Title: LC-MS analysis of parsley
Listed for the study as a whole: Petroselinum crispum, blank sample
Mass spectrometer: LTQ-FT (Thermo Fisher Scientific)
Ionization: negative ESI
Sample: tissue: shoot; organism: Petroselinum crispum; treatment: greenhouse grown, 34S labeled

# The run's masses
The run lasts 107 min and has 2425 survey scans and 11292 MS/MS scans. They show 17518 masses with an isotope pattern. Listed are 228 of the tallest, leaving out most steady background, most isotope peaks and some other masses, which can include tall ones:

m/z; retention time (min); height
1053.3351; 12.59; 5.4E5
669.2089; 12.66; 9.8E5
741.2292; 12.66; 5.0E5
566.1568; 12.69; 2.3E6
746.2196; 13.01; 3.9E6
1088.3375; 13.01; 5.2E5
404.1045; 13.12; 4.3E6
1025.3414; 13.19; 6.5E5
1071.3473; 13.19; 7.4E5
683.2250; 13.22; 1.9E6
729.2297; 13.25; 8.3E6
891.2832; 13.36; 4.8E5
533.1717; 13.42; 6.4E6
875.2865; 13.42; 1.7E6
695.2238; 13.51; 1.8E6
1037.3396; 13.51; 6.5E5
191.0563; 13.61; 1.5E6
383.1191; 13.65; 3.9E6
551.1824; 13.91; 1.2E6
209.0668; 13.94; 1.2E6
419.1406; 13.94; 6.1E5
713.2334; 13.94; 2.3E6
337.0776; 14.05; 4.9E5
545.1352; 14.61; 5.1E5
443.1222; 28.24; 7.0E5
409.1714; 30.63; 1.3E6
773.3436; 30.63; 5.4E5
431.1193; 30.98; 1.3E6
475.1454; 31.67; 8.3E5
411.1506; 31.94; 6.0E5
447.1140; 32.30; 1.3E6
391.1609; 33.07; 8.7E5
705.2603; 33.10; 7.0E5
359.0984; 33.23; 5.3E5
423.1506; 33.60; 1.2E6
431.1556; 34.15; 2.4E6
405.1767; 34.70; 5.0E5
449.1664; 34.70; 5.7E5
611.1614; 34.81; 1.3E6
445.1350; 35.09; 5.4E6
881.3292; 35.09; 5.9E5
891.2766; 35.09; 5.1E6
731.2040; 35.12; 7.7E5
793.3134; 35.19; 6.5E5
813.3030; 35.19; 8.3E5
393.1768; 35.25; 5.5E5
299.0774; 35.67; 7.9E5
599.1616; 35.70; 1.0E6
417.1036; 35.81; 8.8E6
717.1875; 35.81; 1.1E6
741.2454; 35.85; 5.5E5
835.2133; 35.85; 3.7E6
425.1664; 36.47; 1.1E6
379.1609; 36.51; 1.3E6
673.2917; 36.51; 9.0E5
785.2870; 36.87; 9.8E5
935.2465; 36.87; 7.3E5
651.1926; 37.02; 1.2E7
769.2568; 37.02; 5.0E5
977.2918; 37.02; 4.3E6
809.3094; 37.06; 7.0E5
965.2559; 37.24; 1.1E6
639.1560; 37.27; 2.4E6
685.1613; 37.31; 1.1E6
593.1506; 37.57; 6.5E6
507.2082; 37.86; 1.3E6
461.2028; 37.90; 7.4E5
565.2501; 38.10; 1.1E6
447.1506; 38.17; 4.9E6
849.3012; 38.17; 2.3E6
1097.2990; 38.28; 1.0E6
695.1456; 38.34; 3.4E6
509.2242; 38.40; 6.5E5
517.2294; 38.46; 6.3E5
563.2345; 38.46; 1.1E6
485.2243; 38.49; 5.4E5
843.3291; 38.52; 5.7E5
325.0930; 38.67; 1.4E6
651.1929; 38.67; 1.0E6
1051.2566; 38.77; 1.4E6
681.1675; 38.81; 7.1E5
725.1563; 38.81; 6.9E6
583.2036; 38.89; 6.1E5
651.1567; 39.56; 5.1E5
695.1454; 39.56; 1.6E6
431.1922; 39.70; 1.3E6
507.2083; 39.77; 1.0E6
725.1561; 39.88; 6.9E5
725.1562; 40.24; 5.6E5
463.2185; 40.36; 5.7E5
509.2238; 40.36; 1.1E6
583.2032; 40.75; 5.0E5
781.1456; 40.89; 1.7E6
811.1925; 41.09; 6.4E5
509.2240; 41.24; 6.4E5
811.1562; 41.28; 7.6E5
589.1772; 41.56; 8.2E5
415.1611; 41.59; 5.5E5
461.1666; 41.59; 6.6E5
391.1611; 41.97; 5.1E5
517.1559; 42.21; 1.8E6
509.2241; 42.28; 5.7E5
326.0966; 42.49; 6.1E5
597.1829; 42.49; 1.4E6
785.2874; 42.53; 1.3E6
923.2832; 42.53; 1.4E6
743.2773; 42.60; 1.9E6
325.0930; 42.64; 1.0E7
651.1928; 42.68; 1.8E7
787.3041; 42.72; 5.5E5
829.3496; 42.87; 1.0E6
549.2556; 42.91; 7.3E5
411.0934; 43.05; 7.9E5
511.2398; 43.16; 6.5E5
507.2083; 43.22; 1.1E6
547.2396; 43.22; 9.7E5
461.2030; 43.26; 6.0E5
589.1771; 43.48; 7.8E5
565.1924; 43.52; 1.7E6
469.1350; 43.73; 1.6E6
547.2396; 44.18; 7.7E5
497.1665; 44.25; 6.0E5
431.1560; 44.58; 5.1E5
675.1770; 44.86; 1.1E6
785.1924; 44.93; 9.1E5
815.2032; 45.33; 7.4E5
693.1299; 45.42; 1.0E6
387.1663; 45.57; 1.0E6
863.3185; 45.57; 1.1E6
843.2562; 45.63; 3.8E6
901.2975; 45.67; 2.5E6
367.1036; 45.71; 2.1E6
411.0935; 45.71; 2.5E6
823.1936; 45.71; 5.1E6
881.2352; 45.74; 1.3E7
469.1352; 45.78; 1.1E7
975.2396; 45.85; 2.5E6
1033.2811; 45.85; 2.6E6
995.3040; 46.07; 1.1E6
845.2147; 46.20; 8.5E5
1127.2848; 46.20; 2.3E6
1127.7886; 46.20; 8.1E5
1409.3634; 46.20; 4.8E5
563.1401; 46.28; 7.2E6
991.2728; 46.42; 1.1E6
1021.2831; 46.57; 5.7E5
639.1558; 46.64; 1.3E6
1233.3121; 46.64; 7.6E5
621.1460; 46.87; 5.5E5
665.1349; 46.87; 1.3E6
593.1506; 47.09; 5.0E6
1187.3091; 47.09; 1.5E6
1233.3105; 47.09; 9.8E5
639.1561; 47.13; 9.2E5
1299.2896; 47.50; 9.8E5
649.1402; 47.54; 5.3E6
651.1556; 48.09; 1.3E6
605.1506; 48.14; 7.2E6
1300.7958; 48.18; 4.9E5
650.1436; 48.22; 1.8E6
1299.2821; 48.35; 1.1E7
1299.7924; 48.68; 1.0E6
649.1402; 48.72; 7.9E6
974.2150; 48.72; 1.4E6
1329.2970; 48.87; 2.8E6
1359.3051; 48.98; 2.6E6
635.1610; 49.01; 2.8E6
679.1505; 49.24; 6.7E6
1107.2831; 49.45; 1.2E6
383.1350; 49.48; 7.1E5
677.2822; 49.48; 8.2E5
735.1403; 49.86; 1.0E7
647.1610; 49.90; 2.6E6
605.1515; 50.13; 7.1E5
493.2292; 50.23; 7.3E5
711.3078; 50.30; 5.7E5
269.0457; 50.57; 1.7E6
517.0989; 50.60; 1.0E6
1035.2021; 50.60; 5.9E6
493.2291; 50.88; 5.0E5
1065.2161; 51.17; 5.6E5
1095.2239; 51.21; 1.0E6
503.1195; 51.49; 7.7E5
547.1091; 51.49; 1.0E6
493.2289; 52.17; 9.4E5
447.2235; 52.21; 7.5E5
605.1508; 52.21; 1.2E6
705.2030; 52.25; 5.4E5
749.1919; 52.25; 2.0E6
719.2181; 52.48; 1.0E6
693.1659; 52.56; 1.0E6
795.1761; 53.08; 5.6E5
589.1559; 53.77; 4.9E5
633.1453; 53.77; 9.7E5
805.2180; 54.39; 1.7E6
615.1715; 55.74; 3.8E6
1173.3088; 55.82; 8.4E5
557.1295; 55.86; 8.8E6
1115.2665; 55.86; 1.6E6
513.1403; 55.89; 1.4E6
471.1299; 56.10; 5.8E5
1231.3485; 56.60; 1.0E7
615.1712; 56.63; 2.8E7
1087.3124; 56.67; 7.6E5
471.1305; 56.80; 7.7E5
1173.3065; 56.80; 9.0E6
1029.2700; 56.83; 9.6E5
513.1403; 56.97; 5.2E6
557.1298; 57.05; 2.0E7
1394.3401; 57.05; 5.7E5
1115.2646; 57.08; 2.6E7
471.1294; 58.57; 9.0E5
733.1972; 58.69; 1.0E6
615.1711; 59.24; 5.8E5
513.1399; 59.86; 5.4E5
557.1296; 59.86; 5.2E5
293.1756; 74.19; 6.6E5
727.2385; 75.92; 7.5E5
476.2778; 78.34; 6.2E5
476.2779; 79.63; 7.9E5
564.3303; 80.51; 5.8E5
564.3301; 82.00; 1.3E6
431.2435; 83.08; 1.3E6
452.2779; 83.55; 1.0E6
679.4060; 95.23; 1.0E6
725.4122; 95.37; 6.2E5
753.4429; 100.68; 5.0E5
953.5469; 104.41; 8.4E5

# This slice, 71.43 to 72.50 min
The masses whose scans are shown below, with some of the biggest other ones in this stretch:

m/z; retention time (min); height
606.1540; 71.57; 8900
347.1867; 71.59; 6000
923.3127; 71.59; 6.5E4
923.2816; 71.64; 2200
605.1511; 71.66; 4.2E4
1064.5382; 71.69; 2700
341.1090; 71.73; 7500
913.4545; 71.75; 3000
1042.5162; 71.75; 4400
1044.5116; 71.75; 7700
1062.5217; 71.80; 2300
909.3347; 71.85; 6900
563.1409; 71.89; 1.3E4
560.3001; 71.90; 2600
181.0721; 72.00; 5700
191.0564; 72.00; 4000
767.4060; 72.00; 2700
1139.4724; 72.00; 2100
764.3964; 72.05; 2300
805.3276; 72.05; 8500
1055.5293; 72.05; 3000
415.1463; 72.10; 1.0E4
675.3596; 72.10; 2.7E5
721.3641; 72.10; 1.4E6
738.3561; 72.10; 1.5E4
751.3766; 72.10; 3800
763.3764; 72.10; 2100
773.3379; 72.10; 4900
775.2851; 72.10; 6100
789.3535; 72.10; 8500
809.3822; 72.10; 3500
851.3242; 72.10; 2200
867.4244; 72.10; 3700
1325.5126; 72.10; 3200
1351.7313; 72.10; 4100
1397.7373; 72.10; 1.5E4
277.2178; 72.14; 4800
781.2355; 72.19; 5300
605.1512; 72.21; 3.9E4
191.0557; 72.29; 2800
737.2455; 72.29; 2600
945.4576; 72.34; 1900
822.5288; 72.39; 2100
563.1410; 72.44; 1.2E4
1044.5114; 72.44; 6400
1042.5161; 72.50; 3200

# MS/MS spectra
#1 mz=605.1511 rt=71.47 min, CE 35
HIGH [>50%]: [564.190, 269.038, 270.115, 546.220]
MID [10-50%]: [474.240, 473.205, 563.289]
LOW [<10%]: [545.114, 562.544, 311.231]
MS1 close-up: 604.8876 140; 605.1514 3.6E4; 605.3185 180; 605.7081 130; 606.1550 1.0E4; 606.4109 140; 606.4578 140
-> Best ion formula, uncertain: C28H29O15-. This scan alone may not settle the call. Some main peaks are unassigned, so the spectrum may be mixed.

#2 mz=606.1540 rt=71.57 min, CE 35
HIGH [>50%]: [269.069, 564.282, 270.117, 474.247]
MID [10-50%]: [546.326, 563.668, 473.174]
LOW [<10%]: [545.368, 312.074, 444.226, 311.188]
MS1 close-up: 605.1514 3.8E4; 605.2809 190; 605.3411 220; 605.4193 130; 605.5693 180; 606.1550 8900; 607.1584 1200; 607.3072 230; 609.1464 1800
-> Best ion formula, uncertain: C28H29O15-. What was isolated is the M+1 isotope of that ion.

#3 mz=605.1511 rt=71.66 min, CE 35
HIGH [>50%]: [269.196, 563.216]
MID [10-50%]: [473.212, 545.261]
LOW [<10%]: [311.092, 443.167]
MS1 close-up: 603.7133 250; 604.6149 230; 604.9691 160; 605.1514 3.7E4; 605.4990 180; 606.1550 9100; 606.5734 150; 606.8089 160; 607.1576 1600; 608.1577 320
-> The ion is C28H29O15-. This scan alone may not settle the call. Some main peaks are unassigned, so the spectrum may be mixed.

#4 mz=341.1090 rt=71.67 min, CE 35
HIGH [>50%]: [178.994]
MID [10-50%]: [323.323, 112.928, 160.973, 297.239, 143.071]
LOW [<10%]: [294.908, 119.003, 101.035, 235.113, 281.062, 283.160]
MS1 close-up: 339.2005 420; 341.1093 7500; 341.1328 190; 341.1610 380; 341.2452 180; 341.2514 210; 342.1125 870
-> Candidate ion formulas, none certain: C13H17N4O7- 0.09. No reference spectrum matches.

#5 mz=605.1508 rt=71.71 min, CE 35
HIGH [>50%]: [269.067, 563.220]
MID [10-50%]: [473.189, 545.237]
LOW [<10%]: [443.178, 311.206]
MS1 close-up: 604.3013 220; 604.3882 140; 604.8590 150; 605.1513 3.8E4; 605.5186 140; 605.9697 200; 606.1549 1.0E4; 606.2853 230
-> Best ion formula, uncertain: C28H29O15-. This scan alone may not settle the call. Some main peaks are unassigned, so the spectrum may be mixed.

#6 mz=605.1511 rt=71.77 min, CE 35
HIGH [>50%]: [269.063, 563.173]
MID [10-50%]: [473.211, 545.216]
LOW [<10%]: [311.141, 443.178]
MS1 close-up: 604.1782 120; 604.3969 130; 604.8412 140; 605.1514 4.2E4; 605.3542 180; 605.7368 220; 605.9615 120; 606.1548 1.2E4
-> Best ion formula, uncertain: C28H29O15-. This scan alone may not settle the call. Some main peaks are unassigned, so the spectrum may be mixed.

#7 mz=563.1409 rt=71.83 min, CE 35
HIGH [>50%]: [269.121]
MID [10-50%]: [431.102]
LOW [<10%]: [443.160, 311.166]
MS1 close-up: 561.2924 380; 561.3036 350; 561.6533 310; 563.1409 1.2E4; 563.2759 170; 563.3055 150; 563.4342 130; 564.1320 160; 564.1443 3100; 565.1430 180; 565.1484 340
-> Best ion formula, uncertain: C26H27O14-. This scan alone may not settle the call. Some main peaks are unassigned, so the spectrum may be mixed.

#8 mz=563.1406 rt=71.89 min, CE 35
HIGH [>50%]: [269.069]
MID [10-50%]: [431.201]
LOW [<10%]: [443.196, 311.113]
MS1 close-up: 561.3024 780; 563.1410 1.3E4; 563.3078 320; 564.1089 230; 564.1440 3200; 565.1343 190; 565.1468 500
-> Best ion formula, uncertain: C26H27O14-. This scan alone may not settle the call.

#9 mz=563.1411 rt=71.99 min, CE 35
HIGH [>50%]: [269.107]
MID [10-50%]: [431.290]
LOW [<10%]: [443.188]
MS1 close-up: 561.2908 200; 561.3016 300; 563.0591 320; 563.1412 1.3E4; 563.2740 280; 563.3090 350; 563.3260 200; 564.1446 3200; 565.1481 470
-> Best ion formula, uncertain: C26H27O14-. This scan alone may not settle the call. Some main peaks are unassigned, so the spectrum may be mixed.

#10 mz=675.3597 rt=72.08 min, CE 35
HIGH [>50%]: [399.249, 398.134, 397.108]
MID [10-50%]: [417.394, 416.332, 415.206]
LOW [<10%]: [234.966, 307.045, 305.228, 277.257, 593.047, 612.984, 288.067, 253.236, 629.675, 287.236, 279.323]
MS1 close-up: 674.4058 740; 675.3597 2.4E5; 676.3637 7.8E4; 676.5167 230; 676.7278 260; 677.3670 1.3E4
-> Best ion formula, uncertain: C33H55O14-. Another ion of the same compound would help confirm this. Some main peaks are unassigned, so the spectrum may be mixed.

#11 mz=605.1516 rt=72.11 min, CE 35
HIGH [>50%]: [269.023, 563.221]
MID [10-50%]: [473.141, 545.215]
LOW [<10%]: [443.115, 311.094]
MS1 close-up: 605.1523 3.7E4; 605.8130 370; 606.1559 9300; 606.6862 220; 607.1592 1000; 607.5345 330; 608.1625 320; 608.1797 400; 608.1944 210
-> The ion is C28H29O15-. This scan alone may not settle the call.

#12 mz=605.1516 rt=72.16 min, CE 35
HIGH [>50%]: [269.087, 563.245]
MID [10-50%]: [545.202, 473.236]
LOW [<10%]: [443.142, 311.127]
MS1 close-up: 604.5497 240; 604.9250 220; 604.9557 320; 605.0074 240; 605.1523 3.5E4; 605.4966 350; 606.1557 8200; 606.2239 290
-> The ion is C28H29O15-. This scan alone may not settle the call. Some main peaks are unassigned, so the spectrum may be mixed.

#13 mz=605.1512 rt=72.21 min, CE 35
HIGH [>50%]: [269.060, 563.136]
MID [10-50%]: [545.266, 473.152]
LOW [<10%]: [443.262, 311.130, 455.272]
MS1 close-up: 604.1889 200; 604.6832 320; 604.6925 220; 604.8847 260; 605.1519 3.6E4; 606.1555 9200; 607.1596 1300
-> Best ion formula, uncertain: C28H29O15-.

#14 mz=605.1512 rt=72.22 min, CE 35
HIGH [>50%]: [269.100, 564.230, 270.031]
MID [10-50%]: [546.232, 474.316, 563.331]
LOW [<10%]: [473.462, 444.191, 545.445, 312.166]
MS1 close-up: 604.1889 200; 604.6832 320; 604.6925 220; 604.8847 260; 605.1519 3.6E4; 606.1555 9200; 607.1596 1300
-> The ion is C28H29O15-. This scan alone may not settle the call. Some main peaks are unassigned, so the spectrum may be mixed.

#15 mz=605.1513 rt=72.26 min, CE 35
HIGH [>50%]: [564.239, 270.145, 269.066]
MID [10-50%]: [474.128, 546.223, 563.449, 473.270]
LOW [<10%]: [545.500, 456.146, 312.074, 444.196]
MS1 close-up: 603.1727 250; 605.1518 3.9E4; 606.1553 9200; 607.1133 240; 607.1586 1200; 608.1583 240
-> The ion is C28H29O15-. This scan alone may not settle the call.

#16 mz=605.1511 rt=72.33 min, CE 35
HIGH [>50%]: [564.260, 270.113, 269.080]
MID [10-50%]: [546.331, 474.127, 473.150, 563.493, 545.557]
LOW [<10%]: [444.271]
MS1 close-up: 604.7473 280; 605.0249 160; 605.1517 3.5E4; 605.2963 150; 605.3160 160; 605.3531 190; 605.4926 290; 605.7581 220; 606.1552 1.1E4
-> The ion is C28H29O15-. This scan alone may not settle the call. Some main peaks are unassigned, so the spectrum may be mixed.

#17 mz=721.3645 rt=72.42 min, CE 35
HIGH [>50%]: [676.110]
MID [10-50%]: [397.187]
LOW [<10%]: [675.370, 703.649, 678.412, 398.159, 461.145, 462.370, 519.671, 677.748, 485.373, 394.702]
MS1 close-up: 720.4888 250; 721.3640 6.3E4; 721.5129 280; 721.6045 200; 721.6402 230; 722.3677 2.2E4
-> This mass peaks at the same time as that of scan 10, and together they fit one molecule, C33H56O14, as [M-H]- there and [M+HCOO]- here. So this ion is probably C34H57O16-.

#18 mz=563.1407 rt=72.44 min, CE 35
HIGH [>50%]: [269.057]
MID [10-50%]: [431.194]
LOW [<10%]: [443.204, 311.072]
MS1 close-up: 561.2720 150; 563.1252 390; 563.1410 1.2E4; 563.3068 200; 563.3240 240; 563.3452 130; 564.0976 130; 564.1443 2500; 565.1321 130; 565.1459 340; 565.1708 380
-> Best ion formula, uncertain: C26H27O14-. This scan alone may not settle the call. Some main peaks are unassigned, so the spectrum may be mixed.

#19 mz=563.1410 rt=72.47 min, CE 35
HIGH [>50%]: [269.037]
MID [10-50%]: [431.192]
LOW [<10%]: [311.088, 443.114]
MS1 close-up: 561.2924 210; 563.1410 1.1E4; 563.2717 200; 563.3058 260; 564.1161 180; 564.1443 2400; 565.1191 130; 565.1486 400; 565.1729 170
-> Best ion formula, uncertain: C26H27O14-. This scan alone may not settle the call.

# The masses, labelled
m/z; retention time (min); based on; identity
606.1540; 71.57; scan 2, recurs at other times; perhaps an isotope peak of C28H29O15- (perhaps background, or a peak's tail)
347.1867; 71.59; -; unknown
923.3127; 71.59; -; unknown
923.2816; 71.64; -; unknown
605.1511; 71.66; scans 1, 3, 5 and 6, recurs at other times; tentatively C28H29O15- (the spectrum may be mixed) (perhaps background, or a peak's tail)
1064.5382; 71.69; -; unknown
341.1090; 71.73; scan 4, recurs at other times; unknown (perhaps background, or a peak's tail)
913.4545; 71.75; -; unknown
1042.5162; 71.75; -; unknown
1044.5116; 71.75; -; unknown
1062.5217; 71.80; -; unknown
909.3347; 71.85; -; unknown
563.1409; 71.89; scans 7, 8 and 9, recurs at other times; tentatively C26H27O14- (the spectrum may be mixed) (perhaps background, or a peak's tail)
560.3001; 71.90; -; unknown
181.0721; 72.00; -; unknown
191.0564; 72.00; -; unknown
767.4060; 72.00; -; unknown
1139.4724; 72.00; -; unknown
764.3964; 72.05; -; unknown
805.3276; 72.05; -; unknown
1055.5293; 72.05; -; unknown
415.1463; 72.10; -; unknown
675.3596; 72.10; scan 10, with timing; probably [M-H]- of the molecule that gives 721.3641 (tentatively C33H56O14)
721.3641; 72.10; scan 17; tentatively C34H57O16- (the spectrum may be mixed), which with 675.3596, 738.3561 and 789.3535 fits [M+HCOO]- of C33H56O14
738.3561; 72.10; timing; probably [M+NO3]- of the molecule that gives 721.3641 (tentatively C33H56O14)
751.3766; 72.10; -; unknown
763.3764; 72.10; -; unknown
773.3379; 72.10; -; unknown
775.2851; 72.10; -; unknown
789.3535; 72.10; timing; probably [M+HCOO+HCOONa]- of the molecule that gives 721.3641 (tentatively C33H56O14)
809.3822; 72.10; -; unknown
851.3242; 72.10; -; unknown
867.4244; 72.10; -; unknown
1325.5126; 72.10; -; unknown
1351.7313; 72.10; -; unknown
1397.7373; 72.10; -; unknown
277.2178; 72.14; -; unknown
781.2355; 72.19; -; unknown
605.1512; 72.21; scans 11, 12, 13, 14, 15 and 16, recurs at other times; probably C28H29O15- (perhaps background, or a peak's tail)
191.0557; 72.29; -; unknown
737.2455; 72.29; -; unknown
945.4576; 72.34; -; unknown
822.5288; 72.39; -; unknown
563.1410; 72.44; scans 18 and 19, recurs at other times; tentatively C26H27O14- (the spectrum may be mixed) (perhaps background, or a peak's tail)
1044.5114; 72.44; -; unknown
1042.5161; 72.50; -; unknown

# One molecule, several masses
- At 72.10 min, 4 masses probably come from one molecule, C33H56O14: 721.3641 [M+HCOO]-, 675.3596 [M-H]-, 738.3561 [M+NO3]- and 789.3535 [M+HCOO+HCOONa]-.